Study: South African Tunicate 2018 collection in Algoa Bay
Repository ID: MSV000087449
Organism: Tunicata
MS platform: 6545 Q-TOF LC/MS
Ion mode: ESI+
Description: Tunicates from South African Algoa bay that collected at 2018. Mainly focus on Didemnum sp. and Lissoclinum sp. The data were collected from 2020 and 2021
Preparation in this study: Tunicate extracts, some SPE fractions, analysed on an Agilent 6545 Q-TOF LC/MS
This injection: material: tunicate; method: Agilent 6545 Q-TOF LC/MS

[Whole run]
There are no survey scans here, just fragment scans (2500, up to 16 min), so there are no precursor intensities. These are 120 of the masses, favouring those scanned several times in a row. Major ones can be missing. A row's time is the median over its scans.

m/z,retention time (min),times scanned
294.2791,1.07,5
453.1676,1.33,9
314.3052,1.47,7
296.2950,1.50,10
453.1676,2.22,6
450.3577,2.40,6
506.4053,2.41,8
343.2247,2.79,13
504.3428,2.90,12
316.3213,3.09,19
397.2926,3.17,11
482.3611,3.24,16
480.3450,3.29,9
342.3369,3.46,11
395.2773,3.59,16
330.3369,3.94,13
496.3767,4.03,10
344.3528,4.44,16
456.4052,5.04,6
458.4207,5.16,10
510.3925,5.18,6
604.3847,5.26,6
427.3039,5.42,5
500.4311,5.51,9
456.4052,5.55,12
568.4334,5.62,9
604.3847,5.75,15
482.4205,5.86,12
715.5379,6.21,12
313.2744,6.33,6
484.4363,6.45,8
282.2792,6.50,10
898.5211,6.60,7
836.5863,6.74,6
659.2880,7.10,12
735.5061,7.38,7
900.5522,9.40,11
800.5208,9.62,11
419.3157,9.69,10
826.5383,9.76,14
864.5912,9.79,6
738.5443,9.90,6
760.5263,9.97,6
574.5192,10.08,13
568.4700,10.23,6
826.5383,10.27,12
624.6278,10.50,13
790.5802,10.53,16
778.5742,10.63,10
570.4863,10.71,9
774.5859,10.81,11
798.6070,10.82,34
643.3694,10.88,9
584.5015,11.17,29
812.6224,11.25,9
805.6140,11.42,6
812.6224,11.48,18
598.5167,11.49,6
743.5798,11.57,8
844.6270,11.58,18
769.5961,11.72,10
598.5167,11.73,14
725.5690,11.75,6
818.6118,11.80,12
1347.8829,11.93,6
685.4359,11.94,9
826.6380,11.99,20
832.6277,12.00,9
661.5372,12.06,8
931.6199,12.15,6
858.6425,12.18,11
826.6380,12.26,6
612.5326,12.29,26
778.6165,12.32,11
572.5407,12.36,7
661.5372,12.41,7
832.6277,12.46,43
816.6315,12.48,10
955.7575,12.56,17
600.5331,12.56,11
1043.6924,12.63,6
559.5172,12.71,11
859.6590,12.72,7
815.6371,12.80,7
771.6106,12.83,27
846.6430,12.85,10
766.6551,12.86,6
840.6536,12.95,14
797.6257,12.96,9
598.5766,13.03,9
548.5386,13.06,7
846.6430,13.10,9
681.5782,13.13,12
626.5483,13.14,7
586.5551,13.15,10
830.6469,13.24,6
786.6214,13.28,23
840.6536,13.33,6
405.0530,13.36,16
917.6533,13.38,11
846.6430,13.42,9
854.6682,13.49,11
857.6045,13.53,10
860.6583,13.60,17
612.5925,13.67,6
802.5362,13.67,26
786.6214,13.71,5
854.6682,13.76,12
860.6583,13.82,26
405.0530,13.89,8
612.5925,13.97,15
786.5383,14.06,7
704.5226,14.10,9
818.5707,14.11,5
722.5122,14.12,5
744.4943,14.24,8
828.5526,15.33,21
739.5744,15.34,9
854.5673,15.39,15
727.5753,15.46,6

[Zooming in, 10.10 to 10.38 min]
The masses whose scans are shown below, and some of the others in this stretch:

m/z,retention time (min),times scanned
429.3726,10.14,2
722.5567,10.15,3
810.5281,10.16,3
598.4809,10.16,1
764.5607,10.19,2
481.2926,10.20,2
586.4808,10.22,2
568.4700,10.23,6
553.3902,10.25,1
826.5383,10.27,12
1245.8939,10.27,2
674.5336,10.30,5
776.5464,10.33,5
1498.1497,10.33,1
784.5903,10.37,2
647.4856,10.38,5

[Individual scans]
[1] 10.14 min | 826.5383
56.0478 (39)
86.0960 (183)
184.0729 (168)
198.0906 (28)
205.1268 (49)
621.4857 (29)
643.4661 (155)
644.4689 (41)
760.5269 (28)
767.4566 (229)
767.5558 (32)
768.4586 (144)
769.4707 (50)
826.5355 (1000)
Tentative composition C46H78NNaO8P+. Likely class: Glycerophospholipids.
Peaks: 86.0960 C5H12N+ | 198.0906 C13H12NO+ | 768.4586 C42H68NNaO8P+ loss of C4H10 | 826.5355 C46H78NNaO8P+ precursor

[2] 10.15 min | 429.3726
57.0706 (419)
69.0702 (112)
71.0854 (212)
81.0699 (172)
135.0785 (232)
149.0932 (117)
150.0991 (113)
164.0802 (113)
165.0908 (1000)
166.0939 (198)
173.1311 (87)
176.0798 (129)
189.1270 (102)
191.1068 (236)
The ion is C29H49O2+.
Peaks: 57.0706 C4H9+ | 69.0702 C5H9+ | 71.0854 C5H11+ | 81.0699 C6H9+ | 165.0908 C10H13O2+ | 189.1270 C13H17O+ | 191.1068 C12H15O2+

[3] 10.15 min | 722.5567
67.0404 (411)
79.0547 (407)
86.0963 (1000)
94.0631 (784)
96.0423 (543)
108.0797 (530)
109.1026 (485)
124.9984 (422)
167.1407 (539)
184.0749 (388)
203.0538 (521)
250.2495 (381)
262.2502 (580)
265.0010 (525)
By mass alone: 86.0963 C5H12N+, 79.0547 C6H7+.

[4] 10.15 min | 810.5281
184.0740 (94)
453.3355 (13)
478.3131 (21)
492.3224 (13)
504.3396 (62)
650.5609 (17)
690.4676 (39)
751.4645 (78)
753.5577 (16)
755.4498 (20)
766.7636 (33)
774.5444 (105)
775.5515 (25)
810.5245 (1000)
Tentative composition C44H77NO10P+.

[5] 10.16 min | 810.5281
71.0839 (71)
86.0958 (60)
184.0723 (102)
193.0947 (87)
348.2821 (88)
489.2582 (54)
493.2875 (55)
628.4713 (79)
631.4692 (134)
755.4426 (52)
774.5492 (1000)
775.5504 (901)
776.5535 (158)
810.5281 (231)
Tentative composition C44H77NO10P+. Some main peaks are unassigned, so the spectrum may be mixed.

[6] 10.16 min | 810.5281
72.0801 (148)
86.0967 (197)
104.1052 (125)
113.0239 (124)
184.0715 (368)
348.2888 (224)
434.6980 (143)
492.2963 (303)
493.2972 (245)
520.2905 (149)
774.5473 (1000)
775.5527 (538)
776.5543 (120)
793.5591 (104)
Tentative composition C44H77NO10P+. Some main peaks are unassigned, so the spectrum may be mixed.

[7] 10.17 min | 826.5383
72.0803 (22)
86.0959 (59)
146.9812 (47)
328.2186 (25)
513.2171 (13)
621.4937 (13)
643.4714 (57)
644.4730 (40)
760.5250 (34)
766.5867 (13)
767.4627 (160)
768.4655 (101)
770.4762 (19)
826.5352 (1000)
Likely formula C46H78NO8P ([M+Na]+, ion C46H78NNaO8P+). Likely class: Glycerophospholipids.
Peaks: 72.0803 C4H10N+ | 86.0959 C5H12N+ | 146.9812 C2H5NaO4P+ | 767.4627 C43H69NaO8P+ loss of C3H9N | 768.4655 C43H70NaO8P+• | 770.4762 C42H70NNaO8P+ loss of C4H8 | 826.5352 C46H78NNaO8P+ precursor

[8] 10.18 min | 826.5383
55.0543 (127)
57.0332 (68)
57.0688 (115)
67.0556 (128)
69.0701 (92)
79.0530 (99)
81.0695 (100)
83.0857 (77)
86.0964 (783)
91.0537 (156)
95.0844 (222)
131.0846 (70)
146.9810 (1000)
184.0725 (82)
Tentative composition C48H77NO8P+.

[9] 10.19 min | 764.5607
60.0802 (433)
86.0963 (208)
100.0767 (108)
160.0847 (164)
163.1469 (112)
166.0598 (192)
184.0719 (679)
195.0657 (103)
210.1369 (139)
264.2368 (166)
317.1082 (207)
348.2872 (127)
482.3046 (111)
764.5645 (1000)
By mass alone: 86.0963 C5H12N+, 60.0802 C3H10N+.

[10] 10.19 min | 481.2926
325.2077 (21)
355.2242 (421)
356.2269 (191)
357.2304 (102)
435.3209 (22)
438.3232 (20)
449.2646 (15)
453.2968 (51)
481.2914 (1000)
Likely formula C28H42O5 ([M+Na]+, ion C28H42NaO5+). Likely class: Prenol lipids.
Peaks: 355.2242 C21H32NaO3+ | 453.2968 C27H42NaO4+ loss of CO | 481.2914 C28H42NaO5+ precursor
Chance of each structure for C28H42O5 [M+Na]+: 0.24 Chaxine B, CC(C)C(C)C=CC(C)C1CCC2C(=CC(=O)OC3(C)CCC(O)CC3=O)C(=O)CCC21C | 0.04 CC(C)C(C)C=CC(C)C1CCC2C(=CC(=O)OC3CCC(C)(O)C(=O)C3)C(=O)CCC21C | 0.72 something else

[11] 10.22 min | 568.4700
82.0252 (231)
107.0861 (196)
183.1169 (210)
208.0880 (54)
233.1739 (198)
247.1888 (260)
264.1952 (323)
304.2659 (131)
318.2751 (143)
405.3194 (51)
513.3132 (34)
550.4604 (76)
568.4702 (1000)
Losses from the precursor: H2O to 550.4604. By mass alone: 107.0861 C8H11+.

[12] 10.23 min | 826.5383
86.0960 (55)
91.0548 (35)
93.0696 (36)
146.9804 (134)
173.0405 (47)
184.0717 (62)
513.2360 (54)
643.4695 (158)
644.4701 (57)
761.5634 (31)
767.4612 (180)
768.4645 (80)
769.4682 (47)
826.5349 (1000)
Likely formula C46H78NO8P ([M+Na]+, ion C46H78NNaO8P+). Likely class: Glycerophospholipids.
Peaks: 86.0960 C5H12N+ | 91.0548 C7H7+ | 93.0696 C7H9+ | 513.2360 C27H39NaO6P+ | 767.4612 C43H69NaO8P+ loss of C3H9N | 769.4682 C42H69NNaO8P+• | 826.5349 C46H78NNaO8P+ precursor

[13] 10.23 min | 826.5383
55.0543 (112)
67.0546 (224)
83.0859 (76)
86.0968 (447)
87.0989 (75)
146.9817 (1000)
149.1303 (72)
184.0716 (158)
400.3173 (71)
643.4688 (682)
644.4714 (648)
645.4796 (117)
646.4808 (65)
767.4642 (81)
Likely formula C46H78NO8P ([M+Na]+, ion C46H78NNaO8P+). Likely class: Glycerophospholipids. A better scan would help confirm this.
Peaks: 55.0543 C4H7+ | 67.0546 C5H7+ | 83.0859 C6H11+ | 86.0968 C5H12N+ | 146.9817 C2H5NaO4P+ | 400.3173 C24H43NNaO2+ | 767.4642 C43H69NaO8P+ loss of C3H9N

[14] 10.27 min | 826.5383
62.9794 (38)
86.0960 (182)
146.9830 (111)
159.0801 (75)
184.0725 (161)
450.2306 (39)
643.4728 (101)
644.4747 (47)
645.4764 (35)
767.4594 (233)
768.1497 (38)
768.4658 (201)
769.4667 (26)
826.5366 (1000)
A weak lead: PC 38:7, C46H78NO8P, [M+Na]+.
Peaks: 86.0960 C5H12N+ | 159.0801 C11H11O+ | 767.4594 C43H69NaO8P+ loss of C3H9N | 768.4658 C43H70NaO8P+• | 826.5366 C46H78NNaO8P+ precursor

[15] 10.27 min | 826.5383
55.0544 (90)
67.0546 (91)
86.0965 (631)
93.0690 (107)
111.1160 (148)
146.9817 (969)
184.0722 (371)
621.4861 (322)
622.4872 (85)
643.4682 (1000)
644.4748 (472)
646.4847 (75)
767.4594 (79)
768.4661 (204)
Likely formula C46H78NO8P ([M+Na]+, ion C46H78NNaO8P+). Likely class: Glycerophospholipids. A better scan would help confirm this.
Peaks: 55.0544 C4H7+ | 67.0546 C5H7+ | 86.0965 C5H12N+ | 93.0690 C7H9+ | 111.1160 C8H15+ | 146.9817 C2H5NaO4P+ | 767.4594 C43H69NaO8P+ loss of C3H9N | 768.4661 C43H70NaO8P+•

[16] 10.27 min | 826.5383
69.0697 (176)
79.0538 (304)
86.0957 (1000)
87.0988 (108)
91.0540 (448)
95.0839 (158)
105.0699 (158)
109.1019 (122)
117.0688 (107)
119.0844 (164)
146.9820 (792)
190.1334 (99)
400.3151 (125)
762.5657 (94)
A weak lead: PC 40:9;O, C48H78NO9P, [M+H-H2O]+.
Peaks: 69.0697 C5H9+ | 79.0538 C6H7+ | 86.0957 C5H12N+ | 91.0540 C7H7+ | 105.0699 C8H9+ | 109.1019 C8H13+

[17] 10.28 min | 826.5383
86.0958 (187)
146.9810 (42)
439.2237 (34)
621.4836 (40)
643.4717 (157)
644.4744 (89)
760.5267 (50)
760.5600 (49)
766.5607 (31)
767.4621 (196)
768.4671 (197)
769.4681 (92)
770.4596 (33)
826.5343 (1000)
Likely formula C46H78NO8P ([M+Na]+, ion C46H78NNaO8P+). Likely class: Glycerophospholipids.
Peaks: 86.0958 C5H12N+ | 146.9810 C2H5NaO4P+ | 767.4621 C43H69NaO8P+ loss of C3H9N | 768.4671 C43H70NaO8P+• | 826.5343 C46H78NNaO8P+ precursor

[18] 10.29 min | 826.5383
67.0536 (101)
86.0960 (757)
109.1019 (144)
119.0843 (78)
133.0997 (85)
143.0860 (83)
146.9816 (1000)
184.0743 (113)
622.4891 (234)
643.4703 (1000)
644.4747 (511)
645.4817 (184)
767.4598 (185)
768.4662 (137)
Likely formula C46H78NO8P ([M+Na]+, ion C46H78NNaO8P+). A better scan would help confirm this.
Peaks: 67.0536 C5H7+ | 86.0960 C5H12N+ | 109.1019 C8H13+ | 143.0860 C11H11+ | 146.9816 C2H5NaO4P+ | 767.4598 C43H69NaO8P+ loss of C3H9N | 768.4662 C43H70NaO8P+•

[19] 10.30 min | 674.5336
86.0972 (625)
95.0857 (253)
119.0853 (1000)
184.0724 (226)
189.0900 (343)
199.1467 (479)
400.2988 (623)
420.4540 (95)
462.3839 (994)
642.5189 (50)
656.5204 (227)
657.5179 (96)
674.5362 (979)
Tentative composition C39H73NNaO6+. Another ion of the same compound would help confirm this.
Peaks: 86.0972 C5H12N+ | 95.0857 C7H11+ | 119.0853 C9H11+ | 189.0900 C12H13O2+ | 420.4540 C29H58N+ | 656.5204 C39H71NNaO5+ loss of H2O | 674.5362 C39H73NNaO6+ precursor

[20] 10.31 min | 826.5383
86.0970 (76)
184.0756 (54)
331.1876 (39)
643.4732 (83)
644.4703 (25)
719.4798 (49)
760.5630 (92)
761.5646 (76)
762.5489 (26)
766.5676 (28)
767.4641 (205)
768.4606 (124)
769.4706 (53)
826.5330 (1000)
Likely formula C46H78NO8P ([M+Na]+, ion C46H78NNaO8P+). A better scan would help confirm this.
Peaks: 86.0970 C5H12N+ | 643.4732 C43H63O4+ | 767.4641 C43H69NaO8P+ loss of C3H9N | 768.4606 C42H68NNaO8P+ loss of C4H10 | 826.5330 C46H78NNaO8P+ precursor

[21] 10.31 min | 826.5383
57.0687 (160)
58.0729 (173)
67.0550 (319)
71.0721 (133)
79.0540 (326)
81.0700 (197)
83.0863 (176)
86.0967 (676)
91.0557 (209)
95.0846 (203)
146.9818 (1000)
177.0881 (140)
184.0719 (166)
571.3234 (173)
Tentative composition C48H77NO8P+.

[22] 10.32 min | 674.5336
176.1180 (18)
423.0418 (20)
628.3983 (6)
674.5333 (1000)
The ion is C39H73NNaO6+. Another ion of the same compound would help confirm this.

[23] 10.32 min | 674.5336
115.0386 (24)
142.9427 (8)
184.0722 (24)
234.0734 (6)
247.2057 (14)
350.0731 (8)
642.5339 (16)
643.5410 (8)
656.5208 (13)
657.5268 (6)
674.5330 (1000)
Losses from the precursor: H2O to 656.5208. By mass alone: 115.0386 C5H7O3+.

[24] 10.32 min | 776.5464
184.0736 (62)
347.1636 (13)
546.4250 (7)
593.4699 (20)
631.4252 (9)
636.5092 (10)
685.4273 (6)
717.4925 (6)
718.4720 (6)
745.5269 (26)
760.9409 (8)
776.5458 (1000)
Tentative composition C41H79NO10P+. A better scan would help confirm this.
Peaks: 347.1636 C23H23O3+ | 546.4250 C30H61NO5P+ | 593.4699 C36H66O4P+ | 636.5092 C38H71NO4P+ | 717.4925 C38H72NO9P+• | 745.5269 C40H76NO9P+• | 776.5458 C41H79NO10P+ precursor

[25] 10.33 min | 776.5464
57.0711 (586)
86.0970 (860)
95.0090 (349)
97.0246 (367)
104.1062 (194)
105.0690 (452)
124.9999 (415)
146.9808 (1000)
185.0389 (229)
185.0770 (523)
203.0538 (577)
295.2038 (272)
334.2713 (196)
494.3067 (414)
Tentative composition C41H79NO10P+. A better scan would help confirm this.

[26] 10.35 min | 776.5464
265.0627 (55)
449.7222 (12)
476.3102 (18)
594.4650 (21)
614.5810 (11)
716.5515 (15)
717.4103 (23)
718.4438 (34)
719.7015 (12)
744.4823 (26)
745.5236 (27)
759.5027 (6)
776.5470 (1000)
Tentative composition C41H79NO10P+. A better scan would help confirm this.

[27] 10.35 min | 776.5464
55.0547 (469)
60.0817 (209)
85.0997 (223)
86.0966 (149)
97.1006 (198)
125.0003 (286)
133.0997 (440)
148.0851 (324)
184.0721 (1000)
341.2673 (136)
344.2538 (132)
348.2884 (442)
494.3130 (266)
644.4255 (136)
Tentative composition C41H79NO10P+. A better scan would help confirm this.
Peaks: 55.0547 C4H7+ | 60.0817 C3H10N+ | 86.0966 C5H12N+ | 97.1006 C7H13+ | 125.0003 C2H6O4P+ | 341.2673 C20H37O4+ | 348.2884 C22H38NO2+ | 644.4255 C34H63NO8P+

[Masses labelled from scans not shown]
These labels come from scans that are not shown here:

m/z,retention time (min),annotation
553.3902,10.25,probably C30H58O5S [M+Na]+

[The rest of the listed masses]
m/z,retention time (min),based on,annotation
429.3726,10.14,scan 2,C29H49O2+
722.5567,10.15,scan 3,unassigned
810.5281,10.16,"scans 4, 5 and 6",tentatively C44H77NO10P+
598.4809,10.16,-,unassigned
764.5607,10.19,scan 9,unassigned
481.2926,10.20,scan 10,probably C28H42O5 [M+Na]+
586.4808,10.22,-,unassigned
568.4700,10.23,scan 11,unassigned
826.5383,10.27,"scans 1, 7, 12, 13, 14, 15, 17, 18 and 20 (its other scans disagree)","tentatively PC 38:7, C46H78NO8P [M+Na]+"
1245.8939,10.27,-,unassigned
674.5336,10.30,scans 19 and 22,tentatively C39H73NNaO6+
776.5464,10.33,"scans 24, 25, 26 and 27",tentatively C41H79NO10P+
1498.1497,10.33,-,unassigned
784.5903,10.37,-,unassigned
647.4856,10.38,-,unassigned